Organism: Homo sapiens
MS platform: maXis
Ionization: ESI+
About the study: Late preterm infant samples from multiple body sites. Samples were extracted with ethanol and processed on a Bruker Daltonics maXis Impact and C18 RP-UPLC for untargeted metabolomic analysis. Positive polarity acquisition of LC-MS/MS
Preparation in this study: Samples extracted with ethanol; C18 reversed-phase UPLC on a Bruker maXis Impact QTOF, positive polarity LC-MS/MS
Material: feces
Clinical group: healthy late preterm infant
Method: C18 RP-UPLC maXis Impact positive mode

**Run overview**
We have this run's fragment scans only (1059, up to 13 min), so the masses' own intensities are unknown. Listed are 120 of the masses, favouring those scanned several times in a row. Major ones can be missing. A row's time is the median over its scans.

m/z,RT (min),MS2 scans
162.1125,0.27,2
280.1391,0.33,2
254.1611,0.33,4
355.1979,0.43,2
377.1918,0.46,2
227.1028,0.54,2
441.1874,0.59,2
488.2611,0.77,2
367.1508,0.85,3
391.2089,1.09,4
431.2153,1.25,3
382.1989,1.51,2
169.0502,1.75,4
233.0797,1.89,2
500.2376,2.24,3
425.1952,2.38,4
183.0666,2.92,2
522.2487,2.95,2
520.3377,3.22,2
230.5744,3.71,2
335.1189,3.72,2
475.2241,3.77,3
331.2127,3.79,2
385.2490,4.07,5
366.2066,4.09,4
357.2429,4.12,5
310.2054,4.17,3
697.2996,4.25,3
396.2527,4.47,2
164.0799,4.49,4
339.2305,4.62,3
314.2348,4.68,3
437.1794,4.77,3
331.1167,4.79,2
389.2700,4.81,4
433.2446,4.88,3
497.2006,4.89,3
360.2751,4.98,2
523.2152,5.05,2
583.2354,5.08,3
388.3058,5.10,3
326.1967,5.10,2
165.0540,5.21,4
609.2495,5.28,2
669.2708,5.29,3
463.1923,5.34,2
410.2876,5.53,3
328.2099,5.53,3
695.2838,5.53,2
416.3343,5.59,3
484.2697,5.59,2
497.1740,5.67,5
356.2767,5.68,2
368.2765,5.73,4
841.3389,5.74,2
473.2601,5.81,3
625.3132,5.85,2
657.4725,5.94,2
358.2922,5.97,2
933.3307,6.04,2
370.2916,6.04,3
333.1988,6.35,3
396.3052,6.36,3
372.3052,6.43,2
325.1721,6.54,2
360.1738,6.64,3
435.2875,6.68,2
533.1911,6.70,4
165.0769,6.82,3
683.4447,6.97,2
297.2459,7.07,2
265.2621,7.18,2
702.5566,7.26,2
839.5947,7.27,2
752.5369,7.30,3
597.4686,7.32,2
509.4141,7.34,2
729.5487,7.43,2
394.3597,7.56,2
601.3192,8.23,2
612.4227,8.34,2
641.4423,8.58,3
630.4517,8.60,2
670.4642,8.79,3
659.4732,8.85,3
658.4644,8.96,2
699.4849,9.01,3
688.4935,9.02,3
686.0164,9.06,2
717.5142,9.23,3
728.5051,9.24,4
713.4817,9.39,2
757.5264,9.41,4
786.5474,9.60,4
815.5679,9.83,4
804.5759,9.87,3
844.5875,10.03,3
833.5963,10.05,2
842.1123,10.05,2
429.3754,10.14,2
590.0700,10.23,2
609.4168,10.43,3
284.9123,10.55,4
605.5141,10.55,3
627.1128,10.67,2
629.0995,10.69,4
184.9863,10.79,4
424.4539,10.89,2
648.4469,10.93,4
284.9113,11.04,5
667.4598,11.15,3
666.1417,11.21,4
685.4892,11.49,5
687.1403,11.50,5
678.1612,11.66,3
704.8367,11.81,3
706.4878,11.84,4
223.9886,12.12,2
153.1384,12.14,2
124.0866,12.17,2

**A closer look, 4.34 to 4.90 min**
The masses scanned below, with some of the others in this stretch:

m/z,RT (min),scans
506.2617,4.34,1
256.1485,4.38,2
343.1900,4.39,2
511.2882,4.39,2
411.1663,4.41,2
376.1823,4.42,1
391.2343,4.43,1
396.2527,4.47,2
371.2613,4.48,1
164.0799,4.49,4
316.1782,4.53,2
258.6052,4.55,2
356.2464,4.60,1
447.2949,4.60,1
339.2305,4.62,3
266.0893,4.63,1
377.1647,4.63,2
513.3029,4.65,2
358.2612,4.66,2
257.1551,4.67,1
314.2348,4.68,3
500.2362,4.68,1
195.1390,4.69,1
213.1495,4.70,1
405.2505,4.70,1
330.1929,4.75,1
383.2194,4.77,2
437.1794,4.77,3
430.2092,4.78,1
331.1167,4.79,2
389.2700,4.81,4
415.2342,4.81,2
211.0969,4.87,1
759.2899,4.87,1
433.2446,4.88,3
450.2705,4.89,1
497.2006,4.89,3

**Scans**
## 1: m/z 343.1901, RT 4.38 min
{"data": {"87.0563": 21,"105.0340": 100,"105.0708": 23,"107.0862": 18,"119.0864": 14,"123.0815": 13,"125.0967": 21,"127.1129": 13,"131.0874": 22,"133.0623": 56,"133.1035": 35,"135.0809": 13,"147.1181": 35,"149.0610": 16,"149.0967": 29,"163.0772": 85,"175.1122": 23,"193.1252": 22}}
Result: Tentative composition C14H32O7P+. The call may need more than this one scan. Estimated probability 0.57.
Chance of each structure for C14H31O7P [M+H]+:
  bis(2-butoxyethyl) 2-hydroxyethyl phosphate, CCCCOCCOP(=O)(OCCO)OCCOCCCC (12%)
  not listed (88%)
Fragment ions:
  175.1122 C12H15O+
  163.0772 C10H11O2+
  149.0967 C10H13O+
  149.0610 C9H9O2+
  147.1181 C11H15+
  135.0809 C9H11O+
  131.0874 C10H11+
  127.1129 C8H15O+
  125.0967 C8H13O+
  123.0815 C8H11O+
  119.0864 C9H11+
  107.0862 C8H11+
  105.0708 C8H9+
  105.0340 C7H5O+

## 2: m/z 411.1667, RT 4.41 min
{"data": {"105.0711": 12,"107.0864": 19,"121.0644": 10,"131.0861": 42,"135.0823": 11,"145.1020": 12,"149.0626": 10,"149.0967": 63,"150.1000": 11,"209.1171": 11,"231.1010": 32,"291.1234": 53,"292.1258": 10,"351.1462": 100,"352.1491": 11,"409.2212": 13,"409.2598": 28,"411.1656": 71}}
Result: Likely formula C18H28O9 ([M+Na]+, ion C18H28NaO9+). A better scan would help confirm this. Estimated probability 0.87.
Fragment ions:
  411.1656 C18H28NaO9+ (precursor)
  351.1462 C18H23O7+
  231.1010 C12H16NaO3+
  149.0967 C10H13O+
  145.1020 C11H13+
  135.0823 C9H11O+
  131.0861 C10H11+
  107.0864 C8H11+
  105.0711 C8H9+

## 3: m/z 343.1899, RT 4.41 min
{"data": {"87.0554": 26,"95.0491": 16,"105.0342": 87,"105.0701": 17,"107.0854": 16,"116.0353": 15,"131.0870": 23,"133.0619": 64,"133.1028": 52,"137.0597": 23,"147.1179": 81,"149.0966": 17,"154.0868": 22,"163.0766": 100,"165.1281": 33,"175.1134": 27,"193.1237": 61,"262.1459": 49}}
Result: Tentative composition C14H32O7P+. The call may need more than this one scan. Estimated probability 0.65.
Chance of each structure for C14H31O7P [M+H]+:
  bis(2-butoxyethyl) 2-hydroxyethyl phosphate, CCCCOCCOP(=O)(OCCO)OCCOCCCC (14%)
  not listed (86%)
Fragment ions:
  193.1237 C12H17O2+
  175.1134 C12H15O+
  165.1281 C11H17O+
  163.0766 C10H11O2+
  149.0966 C10H13O+
  147.1179 C11H15+
  137.0597 C8H9O2+
  133.1028 C10H13+
  131.0870 C10H11+
  107.0854 C8H11+
  105.0701 C8H9+
  105.0342 C7H5O+
  95.0491 C6H7O+

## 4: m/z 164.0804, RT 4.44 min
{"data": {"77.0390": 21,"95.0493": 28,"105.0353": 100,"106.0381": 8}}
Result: Tentative composition C10H11O2+. What was isolated is the M+1 isotope of that ion. Estimated probability 0.59.

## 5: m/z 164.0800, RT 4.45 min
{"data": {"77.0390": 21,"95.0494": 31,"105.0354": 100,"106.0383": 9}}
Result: Tentative composition C10H11O2+. What was isolated is the M+1 isotope of that ion. Estimated probability 0.89.

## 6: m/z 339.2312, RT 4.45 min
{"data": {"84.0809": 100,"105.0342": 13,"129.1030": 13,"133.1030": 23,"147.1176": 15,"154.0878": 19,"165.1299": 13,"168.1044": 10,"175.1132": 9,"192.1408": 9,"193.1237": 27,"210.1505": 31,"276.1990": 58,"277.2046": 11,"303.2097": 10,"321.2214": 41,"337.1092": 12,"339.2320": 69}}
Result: The ion is C18H31N2O4+. A better scan would help confirm this. Estimated probability 0.95.
Fragment ions:
  339.2320 C18H31N2O4+ (precursor)
  303.2097 C18H27N2O2+
  276.1990 C17H26NO2+
  210.1505 C12H20NO2+
  193.1237 C12H17O2+
  175.1132 C12H15O+
  154.0878 C8H12NO2+
  147.1176 C11H15+
  133.1030 C10H13+
  129.1030 C6H13N2O+
  105.0342 C7H5O+
  84.0809 C5H10N+

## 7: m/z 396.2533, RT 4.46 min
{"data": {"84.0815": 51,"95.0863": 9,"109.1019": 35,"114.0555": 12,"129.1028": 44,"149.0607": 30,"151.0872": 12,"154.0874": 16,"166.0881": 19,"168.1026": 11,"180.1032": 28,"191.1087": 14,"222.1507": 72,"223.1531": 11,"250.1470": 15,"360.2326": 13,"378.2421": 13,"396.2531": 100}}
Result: Likely formula C20H33N3O5 ([M+H]+, ion C20H34N3O5+). A better scan would help confirm this. Estimated probability 0.71.
Fragment ions:
  396.2531 C20H34N3O5+ (precursor)
  378.2421 C20H32N3O4+
  360.2326 C20H30N3O3+
  222.1507 C13H20NO2+
  191.1087 C12H15O2+
  180.1032 C10H14NO2+
  168.1026 C9H14NO2+
  166.0881 C9H12NO2+
  154.0874 C8H12NO2+
  151.0872 C8H11N2O+
  149.0607 C9H9O2+
  129.1028 C6H13N2O+
  114.0555 C5H8NO2+
  109.1019 C8H13+
  95.0863 C7H11+
  84.0815 C5H10N+

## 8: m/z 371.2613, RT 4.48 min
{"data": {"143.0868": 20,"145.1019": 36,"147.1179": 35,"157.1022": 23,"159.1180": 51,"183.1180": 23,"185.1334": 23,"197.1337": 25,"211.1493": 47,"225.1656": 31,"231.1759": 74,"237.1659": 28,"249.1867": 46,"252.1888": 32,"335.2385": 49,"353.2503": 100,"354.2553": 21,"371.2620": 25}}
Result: Likely formula C24H38O5 ([M+H-2H2O]+, ion C24H35O3+). A better scan would help confirm this. Estimated probability 0.74.
Fragment ions:
  371.2620 C24H35O3+ (precursor)
  353.2503 C24H33O2+
  335.2385 C24H31O+
  249.1867 C16H25O2+
  237.1659 C18H21+
  231.1759 C16H23O+
  225.1656 C17H21+
  211.1493 C16H19+
  197.1337 C15H17+
  185.1334 C14H17+
  183.1180 C14H15+
  159.1180 C12H15+
  157.1022 C12H13+
  147.1179 C11H15+
  145.1019 C11H13+
  143.0868 C11H11+

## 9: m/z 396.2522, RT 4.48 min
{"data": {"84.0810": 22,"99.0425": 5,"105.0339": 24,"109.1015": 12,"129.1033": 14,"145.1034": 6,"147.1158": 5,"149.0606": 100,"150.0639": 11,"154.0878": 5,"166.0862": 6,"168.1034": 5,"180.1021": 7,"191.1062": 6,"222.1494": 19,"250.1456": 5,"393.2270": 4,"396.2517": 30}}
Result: Likely formula C20H33N3O5 ([M+H]+, ion C20H34N3O5+). Estimated probability 0.71. Likely class: Carboxylic acids and derivatives. A better scan would help confirm this.
Fragment ions:
  396.2517 C20H34N3O5+ (precursor)
  250.1456 C14H20NO3+
  222.1494 C13H20NO2+
  191.1062 C12H15O2+
  180.1021 C10H14NO2+
  168.1034 C9H14NO2+
  166.0862 C9H12NO2+
  154.0878 C8H12NO2+
  149.0606 C9H9O2+
  147.1158 C11H15+
  129.1033 C6H13N2O+
  109.1015 C8H13+
  105.0339 C7H5O+
  84.0810 C5H10N+

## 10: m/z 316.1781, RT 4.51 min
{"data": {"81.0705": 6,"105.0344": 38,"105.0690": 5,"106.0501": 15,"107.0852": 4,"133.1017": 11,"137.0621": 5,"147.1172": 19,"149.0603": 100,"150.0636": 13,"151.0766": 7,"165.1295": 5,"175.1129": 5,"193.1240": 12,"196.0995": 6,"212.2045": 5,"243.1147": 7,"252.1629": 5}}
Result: Tentative composition C15H26NO6+. A better scan would help confirm this. Estimated probability 0.78.
Fragment ions:
  193.1240 C12H17O2+
  175.1129 C12H15O+
  151.0766 C9H11O2+
  149.0603 C9H9O2+
  147.1172 C11H15+
  133.1017 C10H13+
  107.0852 C8H11+
  106.0501 C3H8NO3+
  105.0690 C8H9+
  105.0344 C7H5O+
  81.0705 C6H9+

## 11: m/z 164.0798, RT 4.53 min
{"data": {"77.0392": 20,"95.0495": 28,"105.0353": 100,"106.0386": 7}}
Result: The ion is C10H11O2+. What was isolated is the M+1 isotope of that ion. Estimated probability 0.95.

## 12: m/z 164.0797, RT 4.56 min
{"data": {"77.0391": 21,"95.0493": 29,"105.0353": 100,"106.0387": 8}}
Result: Likely formula C10H10O2 ([M+H]+, ion C10H11O2+). What was isolated is the M+1 isotope of that ion. Estimated probability 0.87.

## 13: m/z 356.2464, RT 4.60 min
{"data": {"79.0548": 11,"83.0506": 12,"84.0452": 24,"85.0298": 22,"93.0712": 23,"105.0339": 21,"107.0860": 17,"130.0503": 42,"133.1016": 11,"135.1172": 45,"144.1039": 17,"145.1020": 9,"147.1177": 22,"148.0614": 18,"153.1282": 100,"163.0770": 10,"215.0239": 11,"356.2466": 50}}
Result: Tentative composition C19H34NO5+. Estimated probability 0.55.
Fragment ions:
  356.2466 C19H34NO5+ (precursor)
  163.0770 C10H11O2+
  153.1282 C10H17O+
  148.0614 C5H10NO4+
  147.1177 C11H15+
  145.1020 C11H13+
  144.1039 C7H14NO2+
  135.1172 C10H15+
  133.1016 C10H13+
  130.0503 C5H8NO3+
  107.0860 C8H11+
  105.0339 C7H5O+
  93.0712 C7H9+
  85.0298 C4H5O2+
  84.0452 C4H6NO+
  83.0506 C5H7O+
  79.0548 C6H7+

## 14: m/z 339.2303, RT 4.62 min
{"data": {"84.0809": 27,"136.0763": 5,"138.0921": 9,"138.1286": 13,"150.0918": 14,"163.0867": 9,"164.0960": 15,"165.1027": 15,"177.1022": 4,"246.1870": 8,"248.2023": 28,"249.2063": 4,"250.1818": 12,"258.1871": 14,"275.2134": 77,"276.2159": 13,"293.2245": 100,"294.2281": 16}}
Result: Likely formula C18H30N2O4 ([M+H]+, ion C18H31N2O4+). Estimated probability 0.75.
Fragment ions:
  293.2245 C17H29N2O2+
  275.2134 C17H27N2O+
  258.1871 C17H24NO+
  250.1818 C15H24NO2+
  248.2023 C16H26NO+
  246.1870 C16H24NO+
  177.1022 C10H13N2O+
  165.1027 C9H13N2O+
  163.0867 C9H11N2O+
  150.0918 C9H12NO+
  138.1286 C9H16N+
  138.0921 C8H12NO+
  136.0763 C8H10NO+
  84.0809 C5H10N+

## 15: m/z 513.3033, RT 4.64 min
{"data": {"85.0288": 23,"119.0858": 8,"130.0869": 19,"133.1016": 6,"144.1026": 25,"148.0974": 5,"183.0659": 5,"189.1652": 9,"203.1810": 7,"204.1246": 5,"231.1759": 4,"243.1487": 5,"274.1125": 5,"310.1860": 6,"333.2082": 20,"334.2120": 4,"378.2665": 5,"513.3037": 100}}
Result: Tentative composition C26H45N2O6S+. Estimated probability 0.56.
Chance of each structure for C26H44N2O6S [M+H]+:
  CCCCCCCC=CC=CC=CC(CC(=O)OC(CC(=O)[O-])C[N+](C)(C)C)SCC(N)C(=O)O (in silico) (15%)
  not listed (85%)
Fragment ions:
  513.3037 C26H45N2O6S+ (precursor)
  310.1860 C17H28NO2S+
  274.1125 C12H20NO4S+
  243.1487 C15H19N2O+
  204.1246 C9H18NO4+
  183.0659 C9H11O4+
  148.0974 C6H14NO3+
  144.1026 C7H14NO2+
  133.1016 C10H13+
  130.0869 C6H12NO2+
  119.0858 C9H11+
  85.0288 C4H5O2+

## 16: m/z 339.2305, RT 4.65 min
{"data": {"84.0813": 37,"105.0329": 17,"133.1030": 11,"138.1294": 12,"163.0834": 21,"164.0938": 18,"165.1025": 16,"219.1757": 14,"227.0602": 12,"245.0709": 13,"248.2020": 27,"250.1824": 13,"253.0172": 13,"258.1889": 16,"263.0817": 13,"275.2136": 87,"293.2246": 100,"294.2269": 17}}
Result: The ion is C18H31N2O4+. A better scan would help confirm this. Estimated probability 0.90.
Fragment ions:
  293.2246 C17H29N2O2+
  275.2136 C17H27N2O+
  250.1824 C15H24NO2+
  248.2020 C16H26NO+
  219.1757 C15H23O+
  165.1025 C9H13N2O+
  138.1294 C9H16N+
  133.1030 C10H13+
  105.0329 C7H5O+
  84.0813 C5H10N+

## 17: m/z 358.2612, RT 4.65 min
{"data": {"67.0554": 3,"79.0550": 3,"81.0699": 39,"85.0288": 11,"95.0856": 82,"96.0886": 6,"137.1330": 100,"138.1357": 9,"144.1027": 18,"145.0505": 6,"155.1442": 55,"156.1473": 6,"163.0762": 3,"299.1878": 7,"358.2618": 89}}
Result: Likely formula C19H35NO5 ([M+H]+, ion C19H36NO5+). Estimated probability 0.79.
Fragment ions:
  358.2618 C19H36NO5+ (precursor)
  299.1878 C16H27O5+
  155.1442 C10H19O+
  145.0505 C6H9O4+
  144.1027 C7H14NO2+
  137.1330 C10H17+
  95.0856 C7H11+
  85.0288 C4H5O2+
  81.0699 C6H9+

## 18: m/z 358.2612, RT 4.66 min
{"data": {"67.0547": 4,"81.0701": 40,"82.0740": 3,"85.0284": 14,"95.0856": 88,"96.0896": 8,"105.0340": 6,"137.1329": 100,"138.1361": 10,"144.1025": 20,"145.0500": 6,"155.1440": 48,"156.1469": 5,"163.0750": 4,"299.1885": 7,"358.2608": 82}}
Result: Likely formula C19H35NO5 ([M+H]+, ion C19H36NO5+). Estimated probability 0.79.
Fragment ions:
  358.2608 C19H36NO5+ (precursor)
  299.1885 C16H27O5+
  163.0750 C10H11O2+
  155.1440 C10H19O+
  145.0500 C6H9O4+
  144.1025 C7H14NO2+
  137.1329 C10H17+
  105.0340 C7H5O+
  95.0856 C7H11+
  85.0284 C4H5O2+
  81.0701 C6H9+
  67.0547 C5H7+

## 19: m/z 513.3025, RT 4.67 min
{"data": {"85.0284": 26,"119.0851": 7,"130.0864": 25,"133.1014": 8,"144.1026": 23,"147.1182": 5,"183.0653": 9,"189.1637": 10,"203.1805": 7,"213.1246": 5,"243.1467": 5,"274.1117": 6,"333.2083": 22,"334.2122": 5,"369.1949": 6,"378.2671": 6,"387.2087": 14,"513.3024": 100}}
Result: Tentative composition C26H45N2O6S+. Estimated probability 0.56.
Chance of each structure for C26H44N2O6S [M+H]+:
  CCCCCCCC=CC=CC=CC(CC(=O)OC(CC(=O)[O-])C[N+](C)(C)C)SCC(N)C(=O)O (in silico) (15%)
  not listed (85%)
Fragment ions:
  513.3024 C26H45N2O6S+ (precursor)
  274.1117 C12H20NO4S+
  213.1246 C10H17N2O3+
  203.1805 C15H23+
  189.1637 C14H21+
  183.0653 C9H11O4+
  147.1182 C11H15+
  144.1026 C7H14NO2+
  133.1014 C10H13+
  130.0864 C6H12NO2+
  119.0851 C9H11+
  85.0284 C4H5O2+

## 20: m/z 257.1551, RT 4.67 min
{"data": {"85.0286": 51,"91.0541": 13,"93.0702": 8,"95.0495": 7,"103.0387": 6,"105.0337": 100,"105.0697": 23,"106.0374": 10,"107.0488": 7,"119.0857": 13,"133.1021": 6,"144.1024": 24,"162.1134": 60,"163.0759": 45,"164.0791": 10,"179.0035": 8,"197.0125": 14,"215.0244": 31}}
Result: Tentative composition C17H21O2+. A better scan would help confirm this. Estimated probability 0.89.
Fragment ions:
  163.0759 C10H11O2+
  133.1021 C10H13+
  119.0857 C9H11+
  107.0488 C7H7O+
  105.0697 C8H9+
  105.0337 C7H5O+
  95.0495 C6H7O+
  93.0702 C7H9+
  91.0541 C7H7+
  85.0286 C4H5O2+

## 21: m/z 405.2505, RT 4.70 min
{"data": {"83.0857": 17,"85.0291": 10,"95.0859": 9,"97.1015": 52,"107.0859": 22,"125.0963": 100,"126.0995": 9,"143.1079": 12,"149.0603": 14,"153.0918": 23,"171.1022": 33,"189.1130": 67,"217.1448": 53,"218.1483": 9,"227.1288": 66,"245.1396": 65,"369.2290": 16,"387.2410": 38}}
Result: Tentative composition C20H37O8+.
Fragment ions:
  387.2410 C20H35O7+
  369.2290 C20H33O6+
  245.1396 C12H21O5+
  227.1288 C12H19O4+
  217.1448 C11H21O4+
  189.1130 C9H17O4+
  171.1022 C9H15O3+
  153.0918 C9H13O2+
  149.0603 C9H9O2+
  143.1079 C8H15O2+
  125.0963 C8H13O+
  107.0859 C8H11+
  97.1015 C7H13+
  95.0859 C7H11+
  85.0291 C4H5O2+
  83.0857 C6H11+

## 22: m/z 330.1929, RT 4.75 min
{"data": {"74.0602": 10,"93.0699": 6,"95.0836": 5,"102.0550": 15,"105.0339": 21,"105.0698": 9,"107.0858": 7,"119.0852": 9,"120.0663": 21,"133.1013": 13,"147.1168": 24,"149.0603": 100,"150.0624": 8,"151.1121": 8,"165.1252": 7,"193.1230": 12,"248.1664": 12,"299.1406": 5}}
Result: Tentative composition C16H28NO6+. A better scan would help confirm this. Estimated probability 0.86.
Fragment ions:
  248.1664 C15H22NO2+
  193.1230 C12H17O2+
  151.1121 C10H15O+
  149.0603 C9H9O2+
  147.1168 C11H15+
  133.1013 C10H13+
  119.0852 C9H11+
  107.0858 C8H11+
  105.0698 C8H9+
  105.0339 C7H5O+
  93.0699 C7H9+

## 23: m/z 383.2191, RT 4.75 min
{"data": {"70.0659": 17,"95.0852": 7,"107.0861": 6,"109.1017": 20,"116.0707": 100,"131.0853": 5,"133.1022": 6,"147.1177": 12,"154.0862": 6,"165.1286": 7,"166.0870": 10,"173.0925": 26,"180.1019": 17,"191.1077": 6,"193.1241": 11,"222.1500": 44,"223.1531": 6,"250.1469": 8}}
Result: Likely formula C19H30N2O6 ([M+H]+, ion C19H31N2O6+). A better scan would help confirm this. Estimated probability 0.80.
Fragment ions:
  222.1500 C13H20NO2+
  193.1241 C12H17O2+
  191.1077 C12H15O2+
  180.1019 C10H14NO2+
  173.0925 C7H13N2O3+
  166.0870 C9H12NO2+
  165.1286 C11H17O+
  154.0862 C8H12NO2+
  147.1177 C11H15+
  133.1022 C10H13+
  131.0853 C10H11+
  116.0707 C5H10NO2+
  109.1017 C8H13+
  107.0861 C8H11+
  95.0852 C7H11+
  70.0659 C4H8N+

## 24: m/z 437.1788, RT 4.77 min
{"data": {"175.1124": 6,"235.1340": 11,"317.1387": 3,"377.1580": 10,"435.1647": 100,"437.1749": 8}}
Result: Likely formula C20H30O9 ([M+Na]+, ion C20H30NaO9+).

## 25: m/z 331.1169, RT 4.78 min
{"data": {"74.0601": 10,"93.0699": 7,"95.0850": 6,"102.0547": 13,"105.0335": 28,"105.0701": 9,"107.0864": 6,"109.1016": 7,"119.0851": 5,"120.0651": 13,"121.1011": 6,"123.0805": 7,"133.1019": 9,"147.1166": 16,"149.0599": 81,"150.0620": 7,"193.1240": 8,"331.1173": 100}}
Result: Tentative composition C18H19O6+. Estimated probability 0.77.
Fragment ions:
  331.1173 C18H19O6+ (precursor)
  149.0599 C9H9O2+
  147.1166 C11H15+
  133.1019 C10H13+
  123.0805 C8H11O+
  121.1011 C9H13+
  119.0851 C9H11+
  109.1016 C8H13+
  107.0864 C8H11+
  105.0701 C8H9+
  105.0335 C7H5O+
  95.0850 C7H11+
  93.0699 C7H9+

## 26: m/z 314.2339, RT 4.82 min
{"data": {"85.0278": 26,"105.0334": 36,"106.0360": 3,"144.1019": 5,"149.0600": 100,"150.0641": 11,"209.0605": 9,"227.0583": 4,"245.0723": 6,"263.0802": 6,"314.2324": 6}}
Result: Tentative composition C17H32NO4+. A better scan would help confirm this. Estimated probability 0.90.
Fragment ions:
  314.2324 C17H32NO4+ (precursor)
  149.0600 C9H9O2+
  144.1019 C7H14NO2+
  105.0334 C7H5O+
  85.0278 C4H5O2+

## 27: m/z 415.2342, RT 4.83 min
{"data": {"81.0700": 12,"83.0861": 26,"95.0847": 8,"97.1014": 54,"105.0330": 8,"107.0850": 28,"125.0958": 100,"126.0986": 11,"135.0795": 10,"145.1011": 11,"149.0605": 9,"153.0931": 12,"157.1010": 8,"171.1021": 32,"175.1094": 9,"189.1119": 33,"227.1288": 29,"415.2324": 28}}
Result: Tentative composition C21H35O8+. Estimated probability 0.67.
Fragment ions:
  415.2324 C21H35O8+ (precursor)
  227.1288 C12H19O4+
  189.1119 C9H17O4+
  171.1021 C9H15O3+
  157.1010 C12H13+
  149.0605 C9H9O2+
  145.1011 C11H13+
  135.0795 C9H11O+
  125.0958 C8H13O+
  107.0850 C8H11+
  105.0330 C7H5O+
  97.1014 C7H13+
  95.0847 C7H11+
  83.0861 C6H11+
  81.0700 C6H9+

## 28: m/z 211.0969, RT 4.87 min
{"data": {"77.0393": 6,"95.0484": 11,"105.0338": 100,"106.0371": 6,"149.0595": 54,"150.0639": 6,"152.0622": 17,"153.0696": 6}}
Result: [M+H]+ of C11H14O4, probably 2-(2-Hydroxyethoxy)ethyl benzoate, O=C(OCCOCCO)c1ccccc1. Estimated probability 0.74. Likely class: Benzene and substituted derivatives.
Chance of each structure for C11H14O4 [M+H]+:
  2-(2-Hydroxyethoxy)ethyl benzoate, O=C(OCCOCCO)c1ccccc1 (74%)
  not listed (26%)
Fragment ions:
  149.0595 C9H9O2+ (*CCOC(=O)c1ccccc1)
  105.0338 C7H5O+ benzoyl
  95.0484 C6H7O+
  77.0393 C6H5+ phenyl

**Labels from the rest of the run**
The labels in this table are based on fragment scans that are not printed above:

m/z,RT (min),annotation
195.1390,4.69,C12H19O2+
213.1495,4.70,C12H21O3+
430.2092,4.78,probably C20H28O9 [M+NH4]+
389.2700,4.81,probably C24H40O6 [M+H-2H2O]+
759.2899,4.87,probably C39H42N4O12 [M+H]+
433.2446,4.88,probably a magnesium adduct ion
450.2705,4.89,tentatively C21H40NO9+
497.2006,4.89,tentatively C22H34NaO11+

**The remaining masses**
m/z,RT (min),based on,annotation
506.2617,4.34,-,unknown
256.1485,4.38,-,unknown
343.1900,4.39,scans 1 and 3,tentatively C14H32O7P+
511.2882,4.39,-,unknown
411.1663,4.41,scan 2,probably C18H28O9 [M+Na]+
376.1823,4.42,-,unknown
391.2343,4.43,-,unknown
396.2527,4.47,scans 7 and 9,probably C20H33N3O5 [M+H]+
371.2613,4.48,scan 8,probably C24H38O5 [M+H-2H2O]+
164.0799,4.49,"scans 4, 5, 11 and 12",perhaps an isotope peak of C10H11O2+
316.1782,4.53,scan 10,tentatively C15H26NO6+
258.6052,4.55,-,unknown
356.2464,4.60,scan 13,tentatively C19H34NO5+
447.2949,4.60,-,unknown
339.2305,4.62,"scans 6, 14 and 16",probably C18H30N2O4 [M+H]+
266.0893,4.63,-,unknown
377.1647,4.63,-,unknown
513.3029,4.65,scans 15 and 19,tentatively C26H45N2O6S+
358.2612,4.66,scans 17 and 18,probably C19H35NO5 [M+H]+
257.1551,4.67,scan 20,tentatively C17H21O2+
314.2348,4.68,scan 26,tentatively C17H32NO4+
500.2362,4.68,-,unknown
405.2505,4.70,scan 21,tentatively C20H37O8+
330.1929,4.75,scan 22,tentatively C16H28NO6+
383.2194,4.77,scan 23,probably C19H30N2O6 [M+H]+
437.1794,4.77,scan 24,probably C20H30O9 [M+Na]+
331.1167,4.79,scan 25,tentatively C18H19O6+
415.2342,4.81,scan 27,tentatively C21H35O8+
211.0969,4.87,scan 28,"likely 2-(2-Hydroxyethoxy)ethyl benzoate, C11H14O4 [M+H]+, usually a lab contaminant"